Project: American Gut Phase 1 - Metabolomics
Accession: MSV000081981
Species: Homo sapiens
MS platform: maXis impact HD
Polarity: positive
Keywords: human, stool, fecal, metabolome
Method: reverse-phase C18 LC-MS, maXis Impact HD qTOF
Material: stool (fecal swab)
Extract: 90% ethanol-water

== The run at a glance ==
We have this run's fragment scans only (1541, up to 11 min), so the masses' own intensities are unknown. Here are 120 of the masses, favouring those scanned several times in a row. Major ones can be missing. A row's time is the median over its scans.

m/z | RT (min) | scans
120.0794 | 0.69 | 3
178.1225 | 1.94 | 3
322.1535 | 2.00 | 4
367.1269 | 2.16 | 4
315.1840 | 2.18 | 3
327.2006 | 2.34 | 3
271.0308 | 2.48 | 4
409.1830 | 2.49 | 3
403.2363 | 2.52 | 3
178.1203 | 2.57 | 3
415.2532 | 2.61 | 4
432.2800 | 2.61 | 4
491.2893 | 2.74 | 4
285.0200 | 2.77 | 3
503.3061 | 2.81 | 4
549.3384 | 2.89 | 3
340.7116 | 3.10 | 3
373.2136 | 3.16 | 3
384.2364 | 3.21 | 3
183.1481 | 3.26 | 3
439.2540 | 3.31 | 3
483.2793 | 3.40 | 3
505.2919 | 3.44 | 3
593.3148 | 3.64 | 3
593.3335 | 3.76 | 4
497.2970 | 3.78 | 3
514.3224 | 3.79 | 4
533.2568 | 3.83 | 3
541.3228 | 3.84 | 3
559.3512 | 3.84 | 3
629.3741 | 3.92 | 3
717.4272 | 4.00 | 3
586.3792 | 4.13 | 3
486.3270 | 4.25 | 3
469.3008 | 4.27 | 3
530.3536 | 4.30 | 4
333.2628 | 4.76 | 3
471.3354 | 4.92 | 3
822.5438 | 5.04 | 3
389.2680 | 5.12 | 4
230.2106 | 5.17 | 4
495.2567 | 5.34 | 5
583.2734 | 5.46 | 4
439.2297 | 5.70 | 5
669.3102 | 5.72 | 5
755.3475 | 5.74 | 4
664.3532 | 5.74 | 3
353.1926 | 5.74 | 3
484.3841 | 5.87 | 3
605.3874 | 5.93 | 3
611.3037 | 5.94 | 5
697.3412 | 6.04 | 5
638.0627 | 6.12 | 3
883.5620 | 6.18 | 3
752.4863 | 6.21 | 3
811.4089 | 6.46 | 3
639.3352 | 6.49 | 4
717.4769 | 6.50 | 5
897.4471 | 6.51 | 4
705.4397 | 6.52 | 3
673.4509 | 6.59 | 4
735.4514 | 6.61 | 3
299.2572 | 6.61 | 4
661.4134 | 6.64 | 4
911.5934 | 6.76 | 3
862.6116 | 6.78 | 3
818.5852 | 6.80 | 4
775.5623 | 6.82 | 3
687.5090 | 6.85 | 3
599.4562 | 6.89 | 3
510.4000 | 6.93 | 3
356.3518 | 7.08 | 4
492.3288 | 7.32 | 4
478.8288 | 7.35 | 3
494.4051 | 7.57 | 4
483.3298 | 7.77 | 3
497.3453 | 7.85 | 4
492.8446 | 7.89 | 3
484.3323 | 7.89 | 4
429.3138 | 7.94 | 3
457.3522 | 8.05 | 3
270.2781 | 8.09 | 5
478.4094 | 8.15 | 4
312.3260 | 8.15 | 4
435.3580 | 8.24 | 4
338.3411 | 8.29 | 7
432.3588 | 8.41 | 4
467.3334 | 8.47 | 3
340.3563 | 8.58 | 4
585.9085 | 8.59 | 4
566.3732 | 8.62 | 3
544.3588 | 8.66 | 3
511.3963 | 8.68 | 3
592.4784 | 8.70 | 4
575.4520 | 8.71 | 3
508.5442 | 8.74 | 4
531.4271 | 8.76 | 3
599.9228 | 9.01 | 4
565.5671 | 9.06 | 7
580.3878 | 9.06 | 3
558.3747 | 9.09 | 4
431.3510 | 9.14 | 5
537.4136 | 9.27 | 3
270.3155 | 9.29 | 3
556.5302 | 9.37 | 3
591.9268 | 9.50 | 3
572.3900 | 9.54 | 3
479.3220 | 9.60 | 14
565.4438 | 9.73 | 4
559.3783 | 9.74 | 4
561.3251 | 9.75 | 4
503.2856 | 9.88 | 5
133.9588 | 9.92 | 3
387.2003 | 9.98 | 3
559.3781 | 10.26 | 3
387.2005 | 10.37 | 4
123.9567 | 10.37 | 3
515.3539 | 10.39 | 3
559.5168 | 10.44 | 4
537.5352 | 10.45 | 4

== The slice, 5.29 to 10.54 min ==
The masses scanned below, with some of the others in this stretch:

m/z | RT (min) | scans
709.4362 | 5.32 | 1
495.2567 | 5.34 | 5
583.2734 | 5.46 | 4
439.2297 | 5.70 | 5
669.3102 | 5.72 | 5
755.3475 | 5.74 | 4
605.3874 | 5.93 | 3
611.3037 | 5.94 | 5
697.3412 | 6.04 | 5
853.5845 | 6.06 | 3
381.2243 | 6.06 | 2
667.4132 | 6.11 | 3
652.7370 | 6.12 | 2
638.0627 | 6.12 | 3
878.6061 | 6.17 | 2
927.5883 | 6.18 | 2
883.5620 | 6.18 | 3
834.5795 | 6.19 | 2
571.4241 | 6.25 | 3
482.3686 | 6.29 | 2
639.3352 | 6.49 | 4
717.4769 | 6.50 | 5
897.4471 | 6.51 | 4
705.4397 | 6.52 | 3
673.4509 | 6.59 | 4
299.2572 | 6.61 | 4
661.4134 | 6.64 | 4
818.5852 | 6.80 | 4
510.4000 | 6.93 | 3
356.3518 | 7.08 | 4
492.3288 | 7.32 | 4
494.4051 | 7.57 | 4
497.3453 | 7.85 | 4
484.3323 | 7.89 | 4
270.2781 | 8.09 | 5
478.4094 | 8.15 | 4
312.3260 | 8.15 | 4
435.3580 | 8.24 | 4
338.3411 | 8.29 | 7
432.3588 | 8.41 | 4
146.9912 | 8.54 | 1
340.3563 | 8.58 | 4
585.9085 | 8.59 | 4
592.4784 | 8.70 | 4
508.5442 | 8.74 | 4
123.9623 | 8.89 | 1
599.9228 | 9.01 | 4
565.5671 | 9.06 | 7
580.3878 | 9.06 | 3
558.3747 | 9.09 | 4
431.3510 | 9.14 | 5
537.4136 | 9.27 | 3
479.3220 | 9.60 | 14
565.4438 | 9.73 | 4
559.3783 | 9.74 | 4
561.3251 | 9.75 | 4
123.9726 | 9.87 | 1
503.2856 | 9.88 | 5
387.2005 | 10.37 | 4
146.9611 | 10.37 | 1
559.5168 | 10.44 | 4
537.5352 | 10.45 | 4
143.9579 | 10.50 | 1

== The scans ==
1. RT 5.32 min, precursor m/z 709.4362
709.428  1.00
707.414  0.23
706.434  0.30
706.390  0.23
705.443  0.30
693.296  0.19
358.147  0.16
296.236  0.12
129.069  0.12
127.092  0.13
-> Small ions: 129.069 C10H9+.

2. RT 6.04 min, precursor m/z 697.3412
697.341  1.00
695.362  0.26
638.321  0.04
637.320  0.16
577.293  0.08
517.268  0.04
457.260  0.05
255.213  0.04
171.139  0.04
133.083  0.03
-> Ion formula probably C33H54NaO14+. A better scan would help confirm this.

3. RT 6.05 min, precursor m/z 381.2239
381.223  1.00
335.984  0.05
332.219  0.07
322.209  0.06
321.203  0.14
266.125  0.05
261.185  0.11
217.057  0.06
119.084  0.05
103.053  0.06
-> Ion formula probably C19H34NaO6+. A better scan would help confirm this. Confidence 0.81.
Fragment ions:
103.053: C8H7+
119.084: C9H11+
261.185: C17H25O2+
321.203: C17H30NaO4+ (C2H4O2 lost)
381.223: precursor

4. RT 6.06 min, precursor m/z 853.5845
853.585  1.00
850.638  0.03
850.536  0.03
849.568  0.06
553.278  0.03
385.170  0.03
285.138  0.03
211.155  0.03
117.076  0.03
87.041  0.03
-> Ion formula probably C42H86NaO15+. Another ion of the same compound would help confirm this.

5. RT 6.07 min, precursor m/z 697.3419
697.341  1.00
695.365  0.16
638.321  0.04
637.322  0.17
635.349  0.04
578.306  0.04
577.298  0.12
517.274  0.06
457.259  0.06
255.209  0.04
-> Ion formula probably C33H54NaO14+. A better scan would help confirm this. Confidence 0.76.
Fragment ions:
517.274: C27H42NaO8+
697.341: precursor

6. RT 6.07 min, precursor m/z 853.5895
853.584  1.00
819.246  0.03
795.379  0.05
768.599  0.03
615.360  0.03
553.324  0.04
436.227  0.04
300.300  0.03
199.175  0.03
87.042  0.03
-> Ion formula probably C42H86NaO15+. Another ion of the same compound would help confirm this.

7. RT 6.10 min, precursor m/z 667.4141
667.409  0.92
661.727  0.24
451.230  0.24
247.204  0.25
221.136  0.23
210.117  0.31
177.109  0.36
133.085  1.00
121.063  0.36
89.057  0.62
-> No confident match or formula.

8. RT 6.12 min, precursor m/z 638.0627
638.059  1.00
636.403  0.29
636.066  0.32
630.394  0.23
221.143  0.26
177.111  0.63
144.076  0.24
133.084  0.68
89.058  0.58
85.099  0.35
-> Small ions: 144.076 C5H10N3O2+.

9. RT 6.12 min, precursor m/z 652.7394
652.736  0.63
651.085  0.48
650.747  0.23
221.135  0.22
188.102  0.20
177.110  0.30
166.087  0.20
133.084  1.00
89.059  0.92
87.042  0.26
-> Small ions: 89.059 C4H9O2+. Often a marker: 89.059 (polyethylene glycol unit); isomers are possible.

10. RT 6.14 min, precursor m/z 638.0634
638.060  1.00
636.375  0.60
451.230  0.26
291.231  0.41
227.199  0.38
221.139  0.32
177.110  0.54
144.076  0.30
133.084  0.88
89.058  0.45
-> Small ions: 144.076 C5H10N3O2+.

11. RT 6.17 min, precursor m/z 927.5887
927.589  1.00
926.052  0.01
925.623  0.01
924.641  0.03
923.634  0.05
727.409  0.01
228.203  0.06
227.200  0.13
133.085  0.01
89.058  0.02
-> Ion formula probably C44H88NaO18+. A better scan would help confirm this.

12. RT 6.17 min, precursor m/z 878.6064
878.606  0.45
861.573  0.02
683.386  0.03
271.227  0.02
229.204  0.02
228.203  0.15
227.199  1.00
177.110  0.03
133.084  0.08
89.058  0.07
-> [M+NH4]+ of C42H84O17; probably CCCCCCCCCCCC(=O)OCCOCCOCCOCCOCCOCCOCCOCCOCCOCCOCCOCCOCCOCCOCCO or a near isomer. Confidence 0.76. Class: Fatty Acyls.
Fragment ions:
227.199: C14H27O2+
878.606: precursor

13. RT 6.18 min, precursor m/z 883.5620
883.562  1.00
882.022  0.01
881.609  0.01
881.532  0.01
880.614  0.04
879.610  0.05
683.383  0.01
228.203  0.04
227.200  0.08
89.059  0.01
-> Appears at about the same time as scan 12, and the two masses fit one molecule, C42H84O17, as [M+NH4]+ there and [M+Na]+ here. Tentatively CCCCCCCCCCCC(=O)OCCOCCOCCOCCOCCOCCOCCOCCOCCOCCOCCOCCOCCOCCOCCO or a related isomer (C42H84O17, [M+Na]+).

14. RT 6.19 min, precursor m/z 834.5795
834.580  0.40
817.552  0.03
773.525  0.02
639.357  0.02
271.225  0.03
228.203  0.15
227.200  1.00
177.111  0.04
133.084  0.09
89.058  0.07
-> [M+NH4]+ of C40H80O16; probably CCCCCCCCCCCC(=O)OCCOCCOCCOCCOCCOCCOCCOCCOCCOCCOCCOCCOCCOCCO or a near isomer. Confidence 0.76.
Fragment ions:
227.200: C14H27O2+
834.580: precursor

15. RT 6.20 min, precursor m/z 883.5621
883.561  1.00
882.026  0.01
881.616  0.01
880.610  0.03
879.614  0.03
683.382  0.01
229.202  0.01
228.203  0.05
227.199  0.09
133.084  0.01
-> Appears at about the same time as scan 12, and together they fit one molecule, C42H84O17, as [M+NH4]+ there and [M+Na]+ here. Tentatively CCCCCCCCCCCC(=O)OCCOCCOCCOCCOCCOCCOCCOCCOCCOCCOCCOCCOCCOCCOCCO or a related isomer (C42H84O17, [M+Na]+).

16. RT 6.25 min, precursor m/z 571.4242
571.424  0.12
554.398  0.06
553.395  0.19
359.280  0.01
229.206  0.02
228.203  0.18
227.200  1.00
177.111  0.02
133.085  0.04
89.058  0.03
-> Formula candidates: C33H55N4O4+ 0.10.

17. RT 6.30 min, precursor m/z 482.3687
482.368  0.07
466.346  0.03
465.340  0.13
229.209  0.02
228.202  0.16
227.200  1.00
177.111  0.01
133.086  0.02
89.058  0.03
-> [M+NH4]+ of C24H48O8; probably CCCCCCCCCCCC(=O)OCCOCCOCCOCCOCCOCCO or a near isomer. Confidence 0.77. Class: Fatty Acyls.
Fragment ions:
227.200: C14H27O2+
465.340: C24H49O8+ (NH3 lost)
482.368: precursor

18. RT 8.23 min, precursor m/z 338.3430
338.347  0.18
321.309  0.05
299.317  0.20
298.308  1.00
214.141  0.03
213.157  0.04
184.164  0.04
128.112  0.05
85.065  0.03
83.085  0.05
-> Ion formula C22H44NO+; adduct and structure open. A better scan would help confirm this.

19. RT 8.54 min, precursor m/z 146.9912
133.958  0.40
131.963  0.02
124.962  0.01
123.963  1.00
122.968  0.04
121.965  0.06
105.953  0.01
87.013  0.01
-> Likely inorganic or metal-containing ion. Confidence 0.80.

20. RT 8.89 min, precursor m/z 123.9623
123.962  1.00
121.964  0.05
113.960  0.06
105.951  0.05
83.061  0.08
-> Likely inorganic or metal-containing ion. Confidence 0.65.

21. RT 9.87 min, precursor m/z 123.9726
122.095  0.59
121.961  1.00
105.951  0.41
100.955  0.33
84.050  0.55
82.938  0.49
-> Likely inorganic or metal-containing ion. Confidence 0.65.

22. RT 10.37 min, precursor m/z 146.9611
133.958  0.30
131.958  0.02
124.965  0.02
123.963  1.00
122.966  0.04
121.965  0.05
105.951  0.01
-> Likely inorganic or metal-containing ion. Confidence 0.80.

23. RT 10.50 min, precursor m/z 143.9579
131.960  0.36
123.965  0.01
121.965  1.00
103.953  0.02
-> Likely inorganic or metal-containing ion. Confidence 0.80.

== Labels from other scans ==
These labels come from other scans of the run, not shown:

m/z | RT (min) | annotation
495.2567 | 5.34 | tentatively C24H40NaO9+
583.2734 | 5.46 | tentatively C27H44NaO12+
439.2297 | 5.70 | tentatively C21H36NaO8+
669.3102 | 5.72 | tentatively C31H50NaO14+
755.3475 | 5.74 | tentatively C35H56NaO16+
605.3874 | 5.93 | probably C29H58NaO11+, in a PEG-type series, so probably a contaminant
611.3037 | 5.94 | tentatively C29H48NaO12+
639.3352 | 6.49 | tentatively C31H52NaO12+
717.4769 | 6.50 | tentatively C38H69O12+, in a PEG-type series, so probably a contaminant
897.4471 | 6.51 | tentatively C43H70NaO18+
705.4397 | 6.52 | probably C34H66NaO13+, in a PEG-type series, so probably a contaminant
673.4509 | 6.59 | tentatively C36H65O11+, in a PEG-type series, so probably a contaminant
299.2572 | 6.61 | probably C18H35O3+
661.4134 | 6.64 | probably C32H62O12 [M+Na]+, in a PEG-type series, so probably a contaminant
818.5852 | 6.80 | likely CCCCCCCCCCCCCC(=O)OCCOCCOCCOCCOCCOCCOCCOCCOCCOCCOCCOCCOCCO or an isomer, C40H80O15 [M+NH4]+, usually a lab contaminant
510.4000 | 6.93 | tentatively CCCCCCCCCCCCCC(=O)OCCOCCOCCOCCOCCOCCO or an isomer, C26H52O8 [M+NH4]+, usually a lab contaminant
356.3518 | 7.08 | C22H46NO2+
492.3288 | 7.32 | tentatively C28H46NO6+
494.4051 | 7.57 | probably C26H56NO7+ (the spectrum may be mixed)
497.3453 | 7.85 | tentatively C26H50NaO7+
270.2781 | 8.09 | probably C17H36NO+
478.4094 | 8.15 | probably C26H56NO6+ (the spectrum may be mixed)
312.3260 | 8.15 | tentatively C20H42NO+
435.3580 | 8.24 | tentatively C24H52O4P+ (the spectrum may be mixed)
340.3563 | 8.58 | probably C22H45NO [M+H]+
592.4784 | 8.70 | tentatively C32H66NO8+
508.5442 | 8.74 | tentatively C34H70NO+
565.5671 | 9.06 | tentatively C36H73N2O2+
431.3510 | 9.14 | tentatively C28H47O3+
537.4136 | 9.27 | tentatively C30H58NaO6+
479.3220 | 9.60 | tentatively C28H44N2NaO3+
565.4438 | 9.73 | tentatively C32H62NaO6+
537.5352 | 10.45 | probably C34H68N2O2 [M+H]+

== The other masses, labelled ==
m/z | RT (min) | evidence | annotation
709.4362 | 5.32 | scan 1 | unassigned
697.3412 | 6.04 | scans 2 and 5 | tentatively C33H54NaO14+
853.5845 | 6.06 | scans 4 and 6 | tentatively C42H86NaO15+
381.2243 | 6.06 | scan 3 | tentatively C19H34NaO6+
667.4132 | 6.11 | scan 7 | unassigned
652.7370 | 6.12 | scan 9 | unassigned
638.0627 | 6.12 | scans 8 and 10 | unassigned
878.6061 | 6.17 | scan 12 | likely CCCCCCCCCCCC(=O)OCCOCCOCCOCCOCCOCCOCCOCCOCCOCCOCCOCCOCCOCCOCCO or an isomer, C42H84O17 [M+NH4]+, usually a lab contaminant
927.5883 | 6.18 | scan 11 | tentatively C44H88NaO18+
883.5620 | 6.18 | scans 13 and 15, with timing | probably [M+Na]+ of the molecule that gives 878.6061 (C42H84O17), usually a lab contaminant
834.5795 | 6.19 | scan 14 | likely CCCCCCCCCCCC(=O)OCCOCCOCCOCCOCCOCCOCCOCCOCCOCCOCCOCCOCCOCCO or an isomer, C40H80O16 [M+NH4]+, usually a lab contaminant
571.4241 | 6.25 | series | probably a PEG-type polymer or detergent, one of a series with steps of C2H4O
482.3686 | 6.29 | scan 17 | likely CCCCCCCCCCCC(=O)OCCOCCOCCOCCOCCOCCO or an isomer, C24H48O8 [M+NH4]+, usually a lab contaminant
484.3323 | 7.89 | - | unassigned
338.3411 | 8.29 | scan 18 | probably C22H44NO+
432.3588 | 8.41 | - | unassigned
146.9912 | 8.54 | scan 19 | probably an inorganic or metal-containing ion
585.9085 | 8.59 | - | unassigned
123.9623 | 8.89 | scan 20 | probably an inorganic or metal-containing ion
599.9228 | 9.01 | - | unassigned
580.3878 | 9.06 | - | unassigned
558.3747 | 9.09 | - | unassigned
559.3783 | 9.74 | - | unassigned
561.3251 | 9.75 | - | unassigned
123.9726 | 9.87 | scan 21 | probably an inorganic or metal-containing ion
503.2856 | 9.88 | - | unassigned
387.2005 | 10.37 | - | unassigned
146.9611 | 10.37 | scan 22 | probably an inorganic or metal-containing ion
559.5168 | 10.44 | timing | probably [M+Na]+ of the molecule that gives 537.5352 (C34H68N2O2)
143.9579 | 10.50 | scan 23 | probably an inorganic or metal-containing ion

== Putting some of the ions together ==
- At 6.17 min, 2 masses probably come from one molecule, likely CCCCCCCCCCCC(=O)OCCOCCOCCOCCOCCOCCOCCOCCOCCOCCOCCOCCOCCOCCOCCO or an isomer (C42H84O17), usually a lab contaminant: 878.6061 [M+NH4]+ and 883.5620 [M+Na]+.
- At 10.45 min, 2 masses probably come from one molecule, C34H68N2O2: 537.5352 [M+H]+ and 559.5168 [M+Na]+.